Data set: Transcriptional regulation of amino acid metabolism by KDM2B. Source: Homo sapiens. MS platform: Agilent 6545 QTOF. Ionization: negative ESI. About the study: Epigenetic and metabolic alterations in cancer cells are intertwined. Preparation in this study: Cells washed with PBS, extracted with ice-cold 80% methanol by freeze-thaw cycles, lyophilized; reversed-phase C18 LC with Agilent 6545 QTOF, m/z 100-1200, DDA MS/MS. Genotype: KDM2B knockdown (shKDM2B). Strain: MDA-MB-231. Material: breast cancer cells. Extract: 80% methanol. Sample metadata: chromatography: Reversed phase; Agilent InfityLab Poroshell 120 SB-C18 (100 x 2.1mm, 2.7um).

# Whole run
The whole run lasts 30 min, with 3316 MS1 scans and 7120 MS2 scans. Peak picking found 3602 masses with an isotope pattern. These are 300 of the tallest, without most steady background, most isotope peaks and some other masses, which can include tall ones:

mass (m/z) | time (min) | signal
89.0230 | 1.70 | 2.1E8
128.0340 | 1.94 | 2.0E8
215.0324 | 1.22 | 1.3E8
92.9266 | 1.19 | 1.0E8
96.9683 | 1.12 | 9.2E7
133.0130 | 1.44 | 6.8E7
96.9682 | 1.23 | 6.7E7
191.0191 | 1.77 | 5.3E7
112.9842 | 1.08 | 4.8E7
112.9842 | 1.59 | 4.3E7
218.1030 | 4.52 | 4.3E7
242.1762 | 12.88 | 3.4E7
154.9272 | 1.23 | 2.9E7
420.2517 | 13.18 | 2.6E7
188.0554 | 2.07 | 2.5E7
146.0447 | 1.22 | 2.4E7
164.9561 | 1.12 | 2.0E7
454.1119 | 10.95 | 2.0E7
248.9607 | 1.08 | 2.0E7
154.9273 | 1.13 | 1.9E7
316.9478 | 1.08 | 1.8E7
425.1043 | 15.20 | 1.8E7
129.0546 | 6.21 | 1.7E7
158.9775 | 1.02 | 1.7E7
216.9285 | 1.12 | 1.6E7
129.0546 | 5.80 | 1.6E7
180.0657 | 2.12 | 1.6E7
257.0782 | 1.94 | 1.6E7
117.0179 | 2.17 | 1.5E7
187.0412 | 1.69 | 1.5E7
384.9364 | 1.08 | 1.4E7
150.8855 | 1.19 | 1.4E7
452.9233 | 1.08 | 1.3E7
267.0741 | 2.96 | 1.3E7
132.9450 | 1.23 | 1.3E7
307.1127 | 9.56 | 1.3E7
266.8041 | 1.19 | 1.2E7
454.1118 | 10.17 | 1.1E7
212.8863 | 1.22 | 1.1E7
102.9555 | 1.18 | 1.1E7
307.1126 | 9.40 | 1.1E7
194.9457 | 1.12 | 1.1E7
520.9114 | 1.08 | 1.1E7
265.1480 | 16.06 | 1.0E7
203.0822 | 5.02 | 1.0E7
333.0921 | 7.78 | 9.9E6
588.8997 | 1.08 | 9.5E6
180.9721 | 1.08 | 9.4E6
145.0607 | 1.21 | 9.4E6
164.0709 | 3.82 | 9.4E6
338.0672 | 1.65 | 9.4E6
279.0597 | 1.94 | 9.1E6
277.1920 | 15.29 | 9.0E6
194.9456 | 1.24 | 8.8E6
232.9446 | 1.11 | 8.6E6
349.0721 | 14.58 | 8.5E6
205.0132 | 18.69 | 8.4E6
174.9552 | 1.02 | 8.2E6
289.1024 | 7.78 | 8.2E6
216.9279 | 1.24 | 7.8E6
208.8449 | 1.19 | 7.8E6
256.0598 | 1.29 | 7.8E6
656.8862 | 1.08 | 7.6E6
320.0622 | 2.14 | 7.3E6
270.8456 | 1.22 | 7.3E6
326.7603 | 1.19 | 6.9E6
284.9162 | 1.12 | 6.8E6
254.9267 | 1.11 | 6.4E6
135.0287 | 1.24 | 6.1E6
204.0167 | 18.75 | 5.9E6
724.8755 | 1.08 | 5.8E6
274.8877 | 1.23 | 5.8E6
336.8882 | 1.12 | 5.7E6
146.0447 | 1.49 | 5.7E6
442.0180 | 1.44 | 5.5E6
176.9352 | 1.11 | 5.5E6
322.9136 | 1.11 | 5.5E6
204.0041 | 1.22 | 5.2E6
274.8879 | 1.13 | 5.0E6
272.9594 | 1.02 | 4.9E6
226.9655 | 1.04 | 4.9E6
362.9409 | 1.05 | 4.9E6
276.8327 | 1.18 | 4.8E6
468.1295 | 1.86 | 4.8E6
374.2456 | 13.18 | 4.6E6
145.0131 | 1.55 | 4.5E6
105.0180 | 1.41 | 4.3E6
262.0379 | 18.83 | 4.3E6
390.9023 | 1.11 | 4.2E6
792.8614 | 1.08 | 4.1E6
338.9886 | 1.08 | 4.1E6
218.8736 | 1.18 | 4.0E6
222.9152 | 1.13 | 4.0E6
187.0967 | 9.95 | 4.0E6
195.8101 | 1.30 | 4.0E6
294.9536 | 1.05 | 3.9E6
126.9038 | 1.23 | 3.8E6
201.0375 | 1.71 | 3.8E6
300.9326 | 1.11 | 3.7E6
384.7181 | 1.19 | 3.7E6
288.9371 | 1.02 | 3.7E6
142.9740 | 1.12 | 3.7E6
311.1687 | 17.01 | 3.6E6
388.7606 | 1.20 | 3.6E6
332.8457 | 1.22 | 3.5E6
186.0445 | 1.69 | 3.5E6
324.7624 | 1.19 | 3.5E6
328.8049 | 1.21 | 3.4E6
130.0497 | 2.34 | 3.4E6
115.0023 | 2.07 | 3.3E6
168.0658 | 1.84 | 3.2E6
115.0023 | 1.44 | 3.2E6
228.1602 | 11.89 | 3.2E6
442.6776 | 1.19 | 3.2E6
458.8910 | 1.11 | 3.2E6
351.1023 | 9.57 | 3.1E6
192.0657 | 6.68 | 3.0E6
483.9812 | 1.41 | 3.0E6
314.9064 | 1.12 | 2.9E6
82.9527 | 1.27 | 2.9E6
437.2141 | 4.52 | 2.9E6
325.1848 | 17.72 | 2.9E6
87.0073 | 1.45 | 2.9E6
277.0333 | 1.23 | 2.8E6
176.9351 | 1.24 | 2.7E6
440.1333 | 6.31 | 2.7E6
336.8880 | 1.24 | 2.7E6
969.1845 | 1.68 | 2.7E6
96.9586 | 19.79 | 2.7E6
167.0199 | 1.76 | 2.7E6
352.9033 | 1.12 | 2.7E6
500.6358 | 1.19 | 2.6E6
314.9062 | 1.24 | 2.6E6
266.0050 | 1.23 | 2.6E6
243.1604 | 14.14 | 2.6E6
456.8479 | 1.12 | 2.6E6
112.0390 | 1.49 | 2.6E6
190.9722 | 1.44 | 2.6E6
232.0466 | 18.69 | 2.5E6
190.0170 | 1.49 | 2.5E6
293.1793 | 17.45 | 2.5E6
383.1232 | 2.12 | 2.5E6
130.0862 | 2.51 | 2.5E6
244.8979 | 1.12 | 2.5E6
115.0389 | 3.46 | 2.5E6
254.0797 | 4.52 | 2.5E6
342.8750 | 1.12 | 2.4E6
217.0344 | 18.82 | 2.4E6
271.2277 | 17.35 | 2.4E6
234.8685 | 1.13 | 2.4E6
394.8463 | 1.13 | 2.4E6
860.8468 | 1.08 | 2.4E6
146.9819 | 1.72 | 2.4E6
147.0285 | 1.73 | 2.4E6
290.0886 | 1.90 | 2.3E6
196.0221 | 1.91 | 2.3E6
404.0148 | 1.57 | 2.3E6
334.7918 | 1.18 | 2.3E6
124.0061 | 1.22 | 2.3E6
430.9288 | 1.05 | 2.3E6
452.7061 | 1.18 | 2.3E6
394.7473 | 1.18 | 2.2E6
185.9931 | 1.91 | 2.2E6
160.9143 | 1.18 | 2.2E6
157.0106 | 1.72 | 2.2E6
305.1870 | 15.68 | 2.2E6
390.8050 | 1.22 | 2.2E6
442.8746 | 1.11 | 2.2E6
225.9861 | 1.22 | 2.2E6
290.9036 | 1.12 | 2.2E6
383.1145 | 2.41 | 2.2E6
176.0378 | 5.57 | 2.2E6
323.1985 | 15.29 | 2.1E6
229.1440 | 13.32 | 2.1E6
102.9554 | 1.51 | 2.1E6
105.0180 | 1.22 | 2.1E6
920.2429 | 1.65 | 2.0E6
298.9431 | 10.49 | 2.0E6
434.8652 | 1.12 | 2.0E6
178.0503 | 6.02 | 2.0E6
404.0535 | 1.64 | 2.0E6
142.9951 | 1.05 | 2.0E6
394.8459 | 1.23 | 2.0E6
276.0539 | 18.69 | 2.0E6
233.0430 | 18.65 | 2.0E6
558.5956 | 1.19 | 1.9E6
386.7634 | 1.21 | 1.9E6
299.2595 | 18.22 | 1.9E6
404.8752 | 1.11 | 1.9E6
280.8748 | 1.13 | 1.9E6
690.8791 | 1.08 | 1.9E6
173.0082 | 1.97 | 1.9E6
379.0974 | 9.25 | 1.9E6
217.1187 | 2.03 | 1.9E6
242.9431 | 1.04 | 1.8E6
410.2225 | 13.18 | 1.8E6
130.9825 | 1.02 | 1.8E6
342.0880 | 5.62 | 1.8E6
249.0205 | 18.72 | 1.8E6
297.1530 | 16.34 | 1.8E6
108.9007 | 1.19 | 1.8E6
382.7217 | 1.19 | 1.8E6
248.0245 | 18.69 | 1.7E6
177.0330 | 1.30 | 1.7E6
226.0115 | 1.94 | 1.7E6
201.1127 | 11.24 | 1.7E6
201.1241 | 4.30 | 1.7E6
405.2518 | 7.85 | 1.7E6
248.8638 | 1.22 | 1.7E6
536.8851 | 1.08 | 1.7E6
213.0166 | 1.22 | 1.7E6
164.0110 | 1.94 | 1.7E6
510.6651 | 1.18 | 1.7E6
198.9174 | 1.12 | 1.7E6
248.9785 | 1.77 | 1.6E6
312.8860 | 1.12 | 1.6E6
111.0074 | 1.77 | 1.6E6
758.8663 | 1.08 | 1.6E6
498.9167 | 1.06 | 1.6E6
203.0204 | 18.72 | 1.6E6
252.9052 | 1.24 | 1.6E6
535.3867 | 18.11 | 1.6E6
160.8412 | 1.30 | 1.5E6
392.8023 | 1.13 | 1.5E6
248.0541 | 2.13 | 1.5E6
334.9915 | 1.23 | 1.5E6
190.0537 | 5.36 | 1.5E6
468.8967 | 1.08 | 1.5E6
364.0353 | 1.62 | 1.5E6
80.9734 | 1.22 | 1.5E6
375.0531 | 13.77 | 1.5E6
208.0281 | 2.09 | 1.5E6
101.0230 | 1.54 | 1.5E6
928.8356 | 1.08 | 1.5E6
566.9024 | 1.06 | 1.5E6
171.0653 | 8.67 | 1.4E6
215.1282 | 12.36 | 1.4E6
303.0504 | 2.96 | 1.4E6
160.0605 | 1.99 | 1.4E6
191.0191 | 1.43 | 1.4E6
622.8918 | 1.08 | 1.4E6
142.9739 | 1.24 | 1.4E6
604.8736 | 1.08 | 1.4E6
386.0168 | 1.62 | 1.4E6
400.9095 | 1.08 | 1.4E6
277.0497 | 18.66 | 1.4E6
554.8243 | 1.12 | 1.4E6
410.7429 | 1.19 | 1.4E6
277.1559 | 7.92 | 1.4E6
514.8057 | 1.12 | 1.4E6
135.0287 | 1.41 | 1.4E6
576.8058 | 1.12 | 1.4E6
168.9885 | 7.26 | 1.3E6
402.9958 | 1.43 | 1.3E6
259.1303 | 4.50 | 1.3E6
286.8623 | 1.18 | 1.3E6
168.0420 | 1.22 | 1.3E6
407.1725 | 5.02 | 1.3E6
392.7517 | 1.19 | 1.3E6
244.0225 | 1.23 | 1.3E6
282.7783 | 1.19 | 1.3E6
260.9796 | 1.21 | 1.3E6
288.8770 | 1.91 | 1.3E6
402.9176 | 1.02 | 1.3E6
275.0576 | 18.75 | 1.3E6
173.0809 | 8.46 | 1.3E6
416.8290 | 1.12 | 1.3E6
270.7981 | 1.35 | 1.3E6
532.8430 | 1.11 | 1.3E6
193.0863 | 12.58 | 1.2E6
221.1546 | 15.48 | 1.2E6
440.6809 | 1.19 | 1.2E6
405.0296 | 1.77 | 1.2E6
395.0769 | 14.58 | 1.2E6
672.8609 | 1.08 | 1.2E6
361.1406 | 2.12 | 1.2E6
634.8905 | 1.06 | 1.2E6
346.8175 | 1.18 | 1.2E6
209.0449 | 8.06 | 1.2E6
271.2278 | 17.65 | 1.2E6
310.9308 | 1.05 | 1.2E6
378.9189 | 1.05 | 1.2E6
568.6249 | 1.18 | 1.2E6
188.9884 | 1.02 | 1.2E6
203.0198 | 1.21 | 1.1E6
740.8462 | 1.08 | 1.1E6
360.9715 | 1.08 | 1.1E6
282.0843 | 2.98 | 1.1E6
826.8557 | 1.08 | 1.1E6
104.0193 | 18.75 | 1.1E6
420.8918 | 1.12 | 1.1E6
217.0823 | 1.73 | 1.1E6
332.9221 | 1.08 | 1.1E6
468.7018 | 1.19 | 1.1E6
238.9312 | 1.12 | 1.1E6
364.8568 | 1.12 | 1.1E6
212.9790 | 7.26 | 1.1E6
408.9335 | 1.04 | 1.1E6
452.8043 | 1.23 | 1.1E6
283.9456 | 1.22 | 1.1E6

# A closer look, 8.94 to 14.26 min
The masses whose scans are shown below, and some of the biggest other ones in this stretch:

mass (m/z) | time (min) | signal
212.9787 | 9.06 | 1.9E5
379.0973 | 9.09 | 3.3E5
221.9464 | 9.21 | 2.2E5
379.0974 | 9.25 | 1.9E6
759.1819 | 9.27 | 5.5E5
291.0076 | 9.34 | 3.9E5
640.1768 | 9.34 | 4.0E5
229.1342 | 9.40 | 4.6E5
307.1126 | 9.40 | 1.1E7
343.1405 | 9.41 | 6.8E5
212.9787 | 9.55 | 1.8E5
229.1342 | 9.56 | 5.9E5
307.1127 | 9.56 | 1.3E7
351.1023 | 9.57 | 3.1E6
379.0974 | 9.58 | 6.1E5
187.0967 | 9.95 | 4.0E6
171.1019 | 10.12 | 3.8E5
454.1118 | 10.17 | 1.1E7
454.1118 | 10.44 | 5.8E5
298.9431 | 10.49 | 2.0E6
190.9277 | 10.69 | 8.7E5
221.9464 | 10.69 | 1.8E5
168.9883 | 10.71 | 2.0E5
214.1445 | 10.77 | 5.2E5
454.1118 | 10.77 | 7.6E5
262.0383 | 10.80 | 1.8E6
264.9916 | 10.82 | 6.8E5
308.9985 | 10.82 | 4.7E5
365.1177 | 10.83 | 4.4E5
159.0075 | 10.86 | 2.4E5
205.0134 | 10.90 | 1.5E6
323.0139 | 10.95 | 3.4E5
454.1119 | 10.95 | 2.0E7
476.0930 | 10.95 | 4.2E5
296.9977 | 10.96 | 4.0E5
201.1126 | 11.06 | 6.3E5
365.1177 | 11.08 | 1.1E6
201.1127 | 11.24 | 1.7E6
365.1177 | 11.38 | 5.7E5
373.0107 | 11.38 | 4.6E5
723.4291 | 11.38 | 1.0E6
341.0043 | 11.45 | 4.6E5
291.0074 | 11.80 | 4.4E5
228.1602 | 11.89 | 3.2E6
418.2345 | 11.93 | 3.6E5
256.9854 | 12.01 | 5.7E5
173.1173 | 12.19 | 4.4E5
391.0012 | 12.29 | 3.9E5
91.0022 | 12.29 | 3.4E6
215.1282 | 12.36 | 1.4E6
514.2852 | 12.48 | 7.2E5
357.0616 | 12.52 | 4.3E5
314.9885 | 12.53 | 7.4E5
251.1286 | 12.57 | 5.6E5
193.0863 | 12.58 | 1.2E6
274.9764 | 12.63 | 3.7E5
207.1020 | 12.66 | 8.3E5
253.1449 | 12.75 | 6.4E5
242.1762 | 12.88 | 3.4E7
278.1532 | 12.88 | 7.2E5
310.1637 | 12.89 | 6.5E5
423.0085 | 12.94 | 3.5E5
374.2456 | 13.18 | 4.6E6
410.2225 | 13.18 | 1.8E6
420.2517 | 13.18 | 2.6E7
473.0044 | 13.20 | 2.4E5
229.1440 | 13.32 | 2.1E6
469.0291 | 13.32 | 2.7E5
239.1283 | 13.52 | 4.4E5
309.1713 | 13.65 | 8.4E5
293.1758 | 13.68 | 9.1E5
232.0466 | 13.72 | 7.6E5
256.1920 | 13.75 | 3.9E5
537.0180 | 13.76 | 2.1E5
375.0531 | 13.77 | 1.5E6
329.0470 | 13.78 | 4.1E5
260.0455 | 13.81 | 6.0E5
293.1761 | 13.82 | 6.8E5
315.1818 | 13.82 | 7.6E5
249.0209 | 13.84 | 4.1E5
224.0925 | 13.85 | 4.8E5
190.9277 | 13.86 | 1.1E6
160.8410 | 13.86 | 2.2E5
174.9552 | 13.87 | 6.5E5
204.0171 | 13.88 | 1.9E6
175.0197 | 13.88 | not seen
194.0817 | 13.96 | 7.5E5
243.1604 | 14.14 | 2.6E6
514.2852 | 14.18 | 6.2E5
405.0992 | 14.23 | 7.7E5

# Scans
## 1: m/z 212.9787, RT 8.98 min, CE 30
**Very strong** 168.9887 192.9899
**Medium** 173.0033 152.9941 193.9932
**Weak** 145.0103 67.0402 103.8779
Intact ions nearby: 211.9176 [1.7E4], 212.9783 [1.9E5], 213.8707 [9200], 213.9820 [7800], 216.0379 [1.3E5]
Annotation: Best structure, with high confidence: PFBA, O=C(O)C(F)(F)C(F)(F)C(F)(F)F (C4HF7O2, [M-H]-).
Fragment ions: 168.9887: C3F7- (CO2 lost)
Structure candidates for C4HF7O2 [M-H]-, most likely first: PFBA, O=C(O)C(F)(F)C(F)(F)C(F)(F)F (94%); something else (6%)

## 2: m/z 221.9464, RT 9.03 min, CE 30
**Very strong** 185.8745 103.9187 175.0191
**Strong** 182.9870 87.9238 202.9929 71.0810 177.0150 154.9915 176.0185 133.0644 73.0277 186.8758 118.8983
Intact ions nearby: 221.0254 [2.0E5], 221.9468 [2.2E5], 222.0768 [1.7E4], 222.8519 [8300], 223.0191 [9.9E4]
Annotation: Likely inorganic or metal-containing ion.

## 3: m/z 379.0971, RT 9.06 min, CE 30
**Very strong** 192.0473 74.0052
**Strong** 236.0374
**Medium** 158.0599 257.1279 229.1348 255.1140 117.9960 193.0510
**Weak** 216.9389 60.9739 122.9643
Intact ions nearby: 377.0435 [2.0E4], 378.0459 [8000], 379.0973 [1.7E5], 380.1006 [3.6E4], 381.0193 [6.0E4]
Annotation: Ion C17H19N2O6S-, likely [M-H]- of C17H20N2O6S; structure open.
Fragment ions: 117.9960: C3H4NO2S-; 158.0599: C10H8NO-; 192.0473: C10H10NOS- (C7H9NO5 lost); 236.0374: C11H10NO3S- (C6H9NO3 lost); 257.1279: C15H17N2O2- (C2H2O4S lost)
Structure candidates for C17H20N2O6S [M-H]-, most likely first: CC1(C)SC(C(NC(=O)Cc2ccccc2)C(=O)O)N(C=O)C1C(=O)O (16%); CC1(C)SC2C(NC(=O)C(C(=O)O)c3ccccc3)C(O)N2C1C(=O)O (12%); CC1(C)SC(C(C=O)NC(=O)C(C(=O)O)c2ccccc2)NC1C(=O)O (5%); CC1(NC(=O)Cc2ccccc2)SC(C)(C)C(C(=O)O)(C(=O)O)N1C=O (5%); something else (62%)

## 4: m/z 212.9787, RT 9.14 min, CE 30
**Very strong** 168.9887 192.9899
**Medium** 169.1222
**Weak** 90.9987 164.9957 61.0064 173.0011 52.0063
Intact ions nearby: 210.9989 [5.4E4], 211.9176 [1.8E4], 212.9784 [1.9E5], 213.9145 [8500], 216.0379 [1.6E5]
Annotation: Best structure, with high confidence: PFBA, O=C(O)C(F)(F)C(F)(F)C(F)(F)F (C4HF7O2, [M-H]-).
Fragment ions: 168.9887: C3F7- (CO2 lost)
Structure candidates for C4HF7O2 [M-H]-, most likely first: PFBA, O=C(O)C(F)(F)C(F)(F)C(F)(F)F (94%); something else (6%)

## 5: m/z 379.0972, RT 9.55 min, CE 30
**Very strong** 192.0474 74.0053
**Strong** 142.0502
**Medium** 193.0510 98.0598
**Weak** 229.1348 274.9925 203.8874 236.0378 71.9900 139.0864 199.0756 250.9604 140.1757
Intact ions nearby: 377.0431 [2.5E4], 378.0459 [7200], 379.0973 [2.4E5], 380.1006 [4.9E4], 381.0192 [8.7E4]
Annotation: Ion C17H19N2O6S-, likely [M-H]- of C17H20N2O6S; structure open.
Fragment ions: 98.0598: C5H8NO-; 142.0502: C6H8NO3-; 192.0474: C10H10NOS- (C7H9NO5 lost)
Structure candidates for C17H20N2O6S [M-H]-, most likely first: CC1(C)SC(C(NC(=O)Cc2ccccc2)C(=O)O)N(C=O)C1C(=O)O (17%); CC1(C)SC2C(NC(=O)C(C(=O)O)c3ccccc3)C(O)N2C1C(=O)O (12%); CC1(C)SC(C(C=O)NC(=O)C(C(=O)O)c2ccccc2)NC1C(=O)O (5%); CC1(NC(=O)Cc2ccccc2)SC(C)(C)C(C(=O)O)(C(=O)O)N1C=O (5%); something else (61%)

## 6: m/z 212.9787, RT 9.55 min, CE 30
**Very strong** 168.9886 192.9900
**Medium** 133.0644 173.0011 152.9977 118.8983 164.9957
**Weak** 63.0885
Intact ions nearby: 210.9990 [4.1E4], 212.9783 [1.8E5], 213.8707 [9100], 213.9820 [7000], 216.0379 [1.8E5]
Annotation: Best structure, with high confidence: PFBA, O=C(O)C(F)(F)C(F)(F)C(F)(F)F (C4HF7O2, [M-H]-).
Fragment ions: 168.9886: C3F7- (CO2 lost)
Structure candidates for C4HF7O2 [M-H]-, most likely first: PFBA, O=C(O)C(F)(F)C(F)(F)C(F)(F)F (94%); something else (6%)

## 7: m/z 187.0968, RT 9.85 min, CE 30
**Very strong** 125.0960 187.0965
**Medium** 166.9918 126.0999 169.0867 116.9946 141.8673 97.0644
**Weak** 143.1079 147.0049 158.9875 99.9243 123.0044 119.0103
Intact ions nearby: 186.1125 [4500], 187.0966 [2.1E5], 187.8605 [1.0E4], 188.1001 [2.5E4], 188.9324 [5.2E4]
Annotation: Ion C9H15O4-, likely [M-H]- of C9H16O4; structure open.
Fragment ions: 97.0644: C6H9O- (C3H6O3 lost); 125.0960: C8H13O- (CH2O3 lost); 169.0867: C9H13O3- (H2O lost); 187.0965: C9H15O4- precursor
Structure candidates for C9H16O4 [M-H]-, most likely first: Azelaic acid, O=C(O)CCCCCCCC(=O)O (32%); Aspinonene, CC(O)C=CC(O)(CO)C1OC1C (3%); something else (65%)

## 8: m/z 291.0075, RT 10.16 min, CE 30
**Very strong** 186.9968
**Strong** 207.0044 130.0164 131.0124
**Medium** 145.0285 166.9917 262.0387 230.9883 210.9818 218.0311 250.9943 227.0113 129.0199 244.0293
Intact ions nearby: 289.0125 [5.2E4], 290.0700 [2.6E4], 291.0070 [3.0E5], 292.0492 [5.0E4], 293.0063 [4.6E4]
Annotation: Formula candidates: C12H7N2O5S- 0.15. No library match.

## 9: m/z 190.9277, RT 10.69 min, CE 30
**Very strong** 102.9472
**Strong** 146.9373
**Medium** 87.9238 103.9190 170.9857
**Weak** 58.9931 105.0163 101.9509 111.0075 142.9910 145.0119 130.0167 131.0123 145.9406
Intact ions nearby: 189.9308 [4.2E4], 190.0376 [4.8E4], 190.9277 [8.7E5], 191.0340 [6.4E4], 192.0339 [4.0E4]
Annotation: Likely inorganic or metal-containing ion.

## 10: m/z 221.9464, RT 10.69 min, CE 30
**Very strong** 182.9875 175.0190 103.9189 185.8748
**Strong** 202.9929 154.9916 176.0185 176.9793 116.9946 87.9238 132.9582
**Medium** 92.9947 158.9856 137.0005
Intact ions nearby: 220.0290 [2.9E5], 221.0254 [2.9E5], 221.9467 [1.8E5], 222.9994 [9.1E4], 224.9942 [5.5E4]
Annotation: Likely inorganic or metal-containing ion.

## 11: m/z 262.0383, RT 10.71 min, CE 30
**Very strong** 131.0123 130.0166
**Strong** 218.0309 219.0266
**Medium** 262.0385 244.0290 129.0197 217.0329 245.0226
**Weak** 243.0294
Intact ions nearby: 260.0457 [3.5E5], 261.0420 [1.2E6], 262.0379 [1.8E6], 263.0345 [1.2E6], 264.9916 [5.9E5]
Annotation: Likely metal adduct ion.

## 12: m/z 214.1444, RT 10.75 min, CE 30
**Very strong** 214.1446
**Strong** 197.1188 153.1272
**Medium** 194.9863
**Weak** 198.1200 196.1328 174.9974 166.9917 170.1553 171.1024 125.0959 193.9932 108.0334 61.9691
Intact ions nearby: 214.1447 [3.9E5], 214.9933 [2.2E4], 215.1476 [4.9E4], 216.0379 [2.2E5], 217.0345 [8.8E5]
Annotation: Tentative composition C11H20NO3-.

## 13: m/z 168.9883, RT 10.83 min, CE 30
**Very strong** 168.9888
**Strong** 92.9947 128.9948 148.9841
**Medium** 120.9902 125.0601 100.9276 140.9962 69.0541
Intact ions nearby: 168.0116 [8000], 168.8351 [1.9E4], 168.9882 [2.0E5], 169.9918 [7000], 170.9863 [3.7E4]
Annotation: Likely inorganic or metal-containing ion. This scan alone may not settle the call.

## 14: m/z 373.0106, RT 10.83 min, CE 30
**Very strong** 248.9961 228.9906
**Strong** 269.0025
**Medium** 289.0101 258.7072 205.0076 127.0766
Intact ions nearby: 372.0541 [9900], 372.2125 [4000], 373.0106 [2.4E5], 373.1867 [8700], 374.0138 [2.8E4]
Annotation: Formula candidates: C11H9N4O9S- 0.11. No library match.

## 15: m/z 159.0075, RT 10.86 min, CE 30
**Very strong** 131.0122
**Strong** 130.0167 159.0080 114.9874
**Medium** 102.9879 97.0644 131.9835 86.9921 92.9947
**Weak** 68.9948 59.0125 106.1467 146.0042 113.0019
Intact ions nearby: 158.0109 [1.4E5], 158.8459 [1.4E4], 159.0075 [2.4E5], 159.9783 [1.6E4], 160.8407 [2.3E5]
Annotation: Ion C9H3O3-, likely [M-H]- of C9H4O3; structure open.

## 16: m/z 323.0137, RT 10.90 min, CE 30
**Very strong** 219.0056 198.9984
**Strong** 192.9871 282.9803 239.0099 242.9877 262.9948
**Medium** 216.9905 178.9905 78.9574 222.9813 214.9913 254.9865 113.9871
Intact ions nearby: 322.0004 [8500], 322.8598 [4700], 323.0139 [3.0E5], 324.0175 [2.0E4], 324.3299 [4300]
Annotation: Precursor ion composition C8H11F3O8P-; no structure assigned.
Fragment ions: 192.9871: C3H5F3O4P- (C5H6O4 lost); 198.9984: C2H7F3O5P- (C6H4O3 lost); 222.9813: C3H6F2O7P- (C5H5FO lost); 239.0099: C7H9FO6P- (CH2F2O2 lost); 242.9877: C3H7F3O7P- (C5H4O lost); 282.9803: C5H7F3O8P- (C3H4 lost)

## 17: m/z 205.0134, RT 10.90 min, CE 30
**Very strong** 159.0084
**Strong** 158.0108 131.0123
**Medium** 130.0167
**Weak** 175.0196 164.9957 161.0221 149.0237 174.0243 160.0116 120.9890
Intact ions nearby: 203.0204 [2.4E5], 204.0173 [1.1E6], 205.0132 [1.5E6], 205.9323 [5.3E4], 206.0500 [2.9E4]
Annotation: Tentative composition C10H5O5-. This ion alone may not settle the call.

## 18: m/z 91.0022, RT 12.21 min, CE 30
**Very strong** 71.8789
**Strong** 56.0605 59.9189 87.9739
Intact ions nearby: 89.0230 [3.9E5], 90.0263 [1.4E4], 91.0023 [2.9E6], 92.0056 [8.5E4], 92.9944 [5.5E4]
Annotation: Likely inorganic or metal-containing ion.

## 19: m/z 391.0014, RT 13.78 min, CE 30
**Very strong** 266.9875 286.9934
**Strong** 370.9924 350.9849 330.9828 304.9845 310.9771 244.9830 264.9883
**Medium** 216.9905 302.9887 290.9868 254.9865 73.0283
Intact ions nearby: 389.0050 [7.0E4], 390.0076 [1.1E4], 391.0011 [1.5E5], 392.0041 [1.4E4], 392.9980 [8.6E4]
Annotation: Mass differences fit HF to 370.9924. No confident formula. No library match.

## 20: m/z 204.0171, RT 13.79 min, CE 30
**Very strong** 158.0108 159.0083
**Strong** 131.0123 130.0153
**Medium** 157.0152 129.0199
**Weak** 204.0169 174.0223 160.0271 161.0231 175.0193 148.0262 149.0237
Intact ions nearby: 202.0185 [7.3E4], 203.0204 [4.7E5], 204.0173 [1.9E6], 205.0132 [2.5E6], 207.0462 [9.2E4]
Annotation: Mass differences fit CH2O2 to 158.0108, C2H2O3 to 130.0153. Formula candidates: C6H7ClN3O3- 0.12. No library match.

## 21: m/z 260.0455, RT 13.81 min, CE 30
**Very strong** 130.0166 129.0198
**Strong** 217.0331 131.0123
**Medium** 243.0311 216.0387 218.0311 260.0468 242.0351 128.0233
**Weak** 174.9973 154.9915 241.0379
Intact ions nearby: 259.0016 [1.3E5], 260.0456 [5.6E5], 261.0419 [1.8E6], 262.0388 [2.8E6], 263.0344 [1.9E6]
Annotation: No confident formula. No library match.

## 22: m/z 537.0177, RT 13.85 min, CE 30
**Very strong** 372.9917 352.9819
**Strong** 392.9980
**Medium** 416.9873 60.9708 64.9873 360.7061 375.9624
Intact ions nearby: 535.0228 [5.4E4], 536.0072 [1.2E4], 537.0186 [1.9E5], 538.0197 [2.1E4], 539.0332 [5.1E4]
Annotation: Formula candidates: C13H19N2O17P2- 0.42. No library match.

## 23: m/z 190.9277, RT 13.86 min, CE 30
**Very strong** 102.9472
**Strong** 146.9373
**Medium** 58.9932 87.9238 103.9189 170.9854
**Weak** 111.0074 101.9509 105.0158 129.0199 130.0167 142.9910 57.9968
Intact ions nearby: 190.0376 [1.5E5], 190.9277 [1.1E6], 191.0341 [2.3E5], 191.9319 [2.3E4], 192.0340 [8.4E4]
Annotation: Likely inorganic or metal-containing ion.

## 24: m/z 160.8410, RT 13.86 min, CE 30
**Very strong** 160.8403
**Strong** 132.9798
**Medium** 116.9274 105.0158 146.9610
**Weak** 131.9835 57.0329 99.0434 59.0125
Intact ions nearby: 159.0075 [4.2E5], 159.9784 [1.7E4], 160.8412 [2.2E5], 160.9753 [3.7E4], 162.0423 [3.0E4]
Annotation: Likely inorganic or metal-containing ion. This scan alone may not settle the call.

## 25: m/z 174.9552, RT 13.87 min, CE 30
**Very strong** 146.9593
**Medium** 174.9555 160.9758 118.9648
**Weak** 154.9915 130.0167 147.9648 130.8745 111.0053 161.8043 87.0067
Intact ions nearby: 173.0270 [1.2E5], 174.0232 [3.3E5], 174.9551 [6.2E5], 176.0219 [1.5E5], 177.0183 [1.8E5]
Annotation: Likely calcium adduct ion: CaC3H3O6-. This scan alone may not settle the call.

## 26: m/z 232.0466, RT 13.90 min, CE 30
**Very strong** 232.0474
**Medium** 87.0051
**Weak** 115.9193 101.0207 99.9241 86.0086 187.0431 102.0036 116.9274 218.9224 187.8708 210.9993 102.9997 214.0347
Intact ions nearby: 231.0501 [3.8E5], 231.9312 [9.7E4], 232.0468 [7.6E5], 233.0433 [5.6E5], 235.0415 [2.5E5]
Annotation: Mass differences fit H2O to 214.0347. No confident formula. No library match.

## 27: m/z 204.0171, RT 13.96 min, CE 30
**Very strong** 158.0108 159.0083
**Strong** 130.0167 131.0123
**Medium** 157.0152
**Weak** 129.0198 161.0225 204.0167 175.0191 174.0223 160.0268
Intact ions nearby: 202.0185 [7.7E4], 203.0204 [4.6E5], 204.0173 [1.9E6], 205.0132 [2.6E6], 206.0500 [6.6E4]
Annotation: Mass differences fit CH2O2 to 158.0108, C2H2O3 to 130.0167. Formula candidates: C6H7ClN3O3- 0.11; C5H7N3O4P- 0.09. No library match.

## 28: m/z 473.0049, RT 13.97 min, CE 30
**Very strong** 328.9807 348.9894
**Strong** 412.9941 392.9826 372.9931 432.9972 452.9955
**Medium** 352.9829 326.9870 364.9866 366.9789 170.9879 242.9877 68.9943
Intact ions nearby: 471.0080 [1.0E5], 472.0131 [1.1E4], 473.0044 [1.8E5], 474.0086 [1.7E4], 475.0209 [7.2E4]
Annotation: Likely metal adduct ion.

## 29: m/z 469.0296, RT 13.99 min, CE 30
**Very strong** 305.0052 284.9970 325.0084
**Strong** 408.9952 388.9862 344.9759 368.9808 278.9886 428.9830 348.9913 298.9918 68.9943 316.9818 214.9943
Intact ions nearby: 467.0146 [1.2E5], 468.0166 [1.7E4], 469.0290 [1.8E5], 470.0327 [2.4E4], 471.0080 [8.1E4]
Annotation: Formula candidates: C17H14N2O12P- 0.11. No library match.

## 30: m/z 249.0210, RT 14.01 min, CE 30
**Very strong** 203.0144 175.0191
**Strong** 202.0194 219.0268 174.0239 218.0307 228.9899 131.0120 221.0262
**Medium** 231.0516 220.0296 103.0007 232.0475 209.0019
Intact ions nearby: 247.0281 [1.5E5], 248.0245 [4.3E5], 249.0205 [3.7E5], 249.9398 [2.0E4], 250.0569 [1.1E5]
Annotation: Mass differences fit CH2O2 to 203.0144, C2H2O3 to 175.0191. No confident formula. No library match.

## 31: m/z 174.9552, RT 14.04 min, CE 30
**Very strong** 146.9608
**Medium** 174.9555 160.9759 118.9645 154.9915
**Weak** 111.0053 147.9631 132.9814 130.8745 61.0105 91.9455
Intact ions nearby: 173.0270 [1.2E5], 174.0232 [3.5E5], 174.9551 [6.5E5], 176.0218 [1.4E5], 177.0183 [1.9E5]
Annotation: Likely calcium adduct ion: CaC3H3O6-. This scan alone may not settle the call.

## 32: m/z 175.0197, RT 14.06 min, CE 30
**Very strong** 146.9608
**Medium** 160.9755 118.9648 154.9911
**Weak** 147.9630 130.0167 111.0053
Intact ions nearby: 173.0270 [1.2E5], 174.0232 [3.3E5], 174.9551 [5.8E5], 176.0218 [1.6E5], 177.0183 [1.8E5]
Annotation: Likely inorganic or metal-containing ion.

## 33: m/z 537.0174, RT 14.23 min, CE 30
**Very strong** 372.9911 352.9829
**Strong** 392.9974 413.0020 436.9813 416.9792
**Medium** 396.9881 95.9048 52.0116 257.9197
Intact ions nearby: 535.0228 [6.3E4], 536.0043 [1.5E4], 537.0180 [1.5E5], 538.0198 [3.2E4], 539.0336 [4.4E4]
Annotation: Formula candidates: C13H19N2O17P2- 0.25. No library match.

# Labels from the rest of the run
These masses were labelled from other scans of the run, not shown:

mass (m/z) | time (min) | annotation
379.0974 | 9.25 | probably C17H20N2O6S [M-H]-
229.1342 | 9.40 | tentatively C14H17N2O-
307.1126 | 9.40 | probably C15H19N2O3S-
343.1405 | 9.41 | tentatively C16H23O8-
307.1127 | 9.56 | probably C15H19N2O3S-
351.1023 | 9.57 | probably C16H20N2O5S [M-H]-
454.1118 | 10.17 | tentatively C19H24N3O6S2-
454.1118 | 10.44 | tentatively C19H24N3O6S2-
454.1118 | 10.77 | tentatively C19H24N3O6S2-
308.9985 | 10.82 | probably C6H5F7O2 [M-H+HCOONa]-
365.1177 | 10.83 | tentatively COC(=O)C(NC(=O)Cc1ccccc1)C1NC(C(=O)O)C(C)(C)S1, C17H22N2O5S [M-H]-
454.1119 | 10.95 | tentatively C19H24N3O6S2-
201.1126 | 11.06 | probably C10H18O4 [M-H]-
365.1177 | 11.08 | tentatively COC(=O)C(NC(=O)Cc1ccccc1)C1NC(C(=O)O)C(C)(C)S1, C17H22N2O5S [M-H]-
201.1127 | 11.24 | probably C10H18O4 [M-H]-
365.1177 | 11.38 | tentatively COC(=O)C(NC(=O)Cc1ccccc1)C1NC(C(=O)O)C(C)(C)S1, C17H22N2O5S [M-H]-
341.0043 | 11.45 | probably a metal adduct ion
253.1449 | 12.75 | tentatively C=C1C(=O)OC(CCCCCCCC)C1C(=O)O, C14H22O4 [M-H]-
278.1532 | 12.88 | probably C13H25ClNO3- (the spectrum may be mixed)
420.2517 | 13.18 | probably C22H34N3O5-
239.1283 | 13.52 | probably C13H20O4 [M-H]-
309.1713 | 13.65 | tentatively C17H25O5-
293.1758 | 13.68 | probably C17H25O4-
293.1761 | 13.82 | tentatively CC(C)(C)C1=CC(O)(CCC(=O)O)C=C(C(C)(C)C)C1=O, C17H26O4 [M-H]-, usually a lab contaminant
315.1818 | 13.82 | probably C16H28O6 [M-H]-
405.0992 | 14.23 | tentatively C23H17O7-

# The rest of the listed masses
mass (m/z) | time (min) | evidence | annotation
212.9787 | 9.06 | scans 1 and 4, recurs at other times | PFBA, C4HF7O2 [M-H]-, usually a lab contaminant (perhaps background, or a peak's tail)
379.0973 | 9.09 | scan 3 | probably C17H20N2O6S [M-H]-
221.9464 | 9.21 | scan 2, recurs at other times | probably an inorganic or metal-containing ion (perhaps background, or a peak's tail)
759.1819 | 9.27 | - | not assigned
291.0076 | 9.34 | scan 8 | not assigned
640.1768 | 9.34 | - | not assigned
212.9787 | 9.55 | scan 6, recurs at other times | PFBA, C4HF7O2 [M-H]-, usually a lab contaminant (perhaps background, or a peak's tail)
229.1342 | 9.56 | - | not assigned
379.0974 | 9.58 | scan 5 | probably C17H20N2O6S [M-H]-
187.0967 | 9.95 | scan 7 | probably C9H16O4 [M-H]-
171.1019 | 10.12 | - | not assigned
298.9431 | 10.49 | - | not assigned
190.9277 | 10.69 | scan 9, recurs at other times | probably an inorganic or metal-containing ion (perhaps background, or a peak's tail)
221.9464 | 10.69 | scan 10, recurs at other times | probably an inorganic or metal-containing ion (perhaps background, or a peak's tail)
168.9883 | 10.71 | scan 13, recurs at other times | probably an inorganic or metal-containing ion (perhaps background, or a peak's tail)
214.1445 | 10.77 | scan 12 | tentatively C11H20NO3-
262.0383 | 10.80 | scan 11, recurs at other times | probably a metal adduct ion (perhaps background, or a peak's tail)
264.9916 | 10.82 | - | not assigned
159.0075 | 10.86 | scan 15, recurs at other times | probably C9H4O3 [M-H]- (perhaps background, or a peak's tail)
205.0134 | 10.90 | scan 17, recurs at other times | tentatively C10H5O5- (perhaps background, or a peak's tail)
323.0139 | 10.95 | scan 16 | C8H11F3O8P-
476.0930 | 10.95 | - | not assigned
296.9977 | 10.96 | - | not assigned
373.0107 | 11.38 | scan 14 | not assigned
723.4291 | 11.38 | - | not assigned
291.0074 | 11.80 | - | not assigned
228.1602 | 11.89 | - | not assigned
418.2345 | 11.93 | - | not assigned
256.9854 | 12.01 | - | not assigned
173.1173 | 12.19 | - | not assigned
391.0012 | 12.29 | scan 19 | not assigned
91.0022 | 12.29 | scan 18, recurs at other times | probably an inorganic or metal-containing ion (perhaps background, or a peak's tail)
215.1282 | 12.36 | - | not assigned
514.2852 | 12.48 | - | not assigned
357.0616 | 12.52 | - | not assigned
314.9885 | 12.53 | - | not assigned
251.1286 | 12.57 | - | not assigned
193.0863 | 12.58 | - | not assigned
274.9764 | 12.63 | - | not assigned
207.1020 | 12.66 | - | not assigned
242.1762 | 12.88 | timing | probably [M-H]- of the molecule that gives 278.1532 (C13H25NO3)
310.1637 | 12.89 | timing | probably [M-H+HCOONa]- of the molecule that gives 278.1532 (C13H25NO3)
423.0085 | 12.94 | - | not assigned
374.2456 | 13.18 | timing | probably [M-H]- of the molecule that gives 420.2517 (C21H33N3O3)
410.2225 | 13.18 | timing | probably [M+Cl]- of the molecule that gives 420.2517 (C21H33N3O3)
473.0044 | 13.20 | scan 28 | probably a metal adduct ion
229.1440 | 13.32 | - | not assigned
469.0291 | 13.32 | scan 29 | not assigned
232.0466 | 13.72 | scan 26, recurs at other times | not assigned (perhaps background, or a peak's tail)
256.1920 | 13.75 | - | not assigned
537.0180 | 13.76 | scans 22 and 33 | not assigned
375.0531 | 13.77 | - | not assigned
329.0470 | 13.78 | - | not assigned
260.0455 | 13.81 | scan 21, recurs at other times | not assigned (perhaps background, or a peak's tail)
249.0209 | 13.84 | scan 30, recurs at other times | not assigned (perhaps background, or a peak's tail)
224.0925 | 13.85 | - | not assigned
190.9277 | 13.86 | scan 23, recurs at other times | probably an inorganic or metal-containing ion (perhaps background, or a peak's tail)
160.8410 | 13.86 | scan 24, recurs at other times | probably an inorganic or metal-containing ion (perhaps background, or a peak's tail)
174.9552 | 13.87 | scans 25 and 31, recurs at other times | probably a calcium adduct ion (perhaps background, or a peak's tail)
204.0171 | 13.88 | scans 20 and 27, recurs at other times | not assigned (perhaps background, or a peak's tail)
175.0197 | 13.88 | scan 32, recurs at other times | probably an inorganic or metal-containing ion (not in the survey scan, so doubtful) (perhaps background, or a peak's tail)
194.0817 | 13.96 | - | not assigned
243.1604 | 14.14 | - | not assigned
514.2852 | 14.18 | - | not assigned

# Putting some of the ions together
- At 12.88 min, 3 masses probably come from one molecule, C13H25NO3: 278.1532 [M+Cl]-, 242.1762 [M-H]- and 310.1637 [M-H+HCOONa]-.
- At 13.18 min, 3 masses probably come from one molecule, C21H33N3O3: 420.2517 [M+HCOO]-, 374.2456 [M-H]- and 410.2225 [M+Cl]-.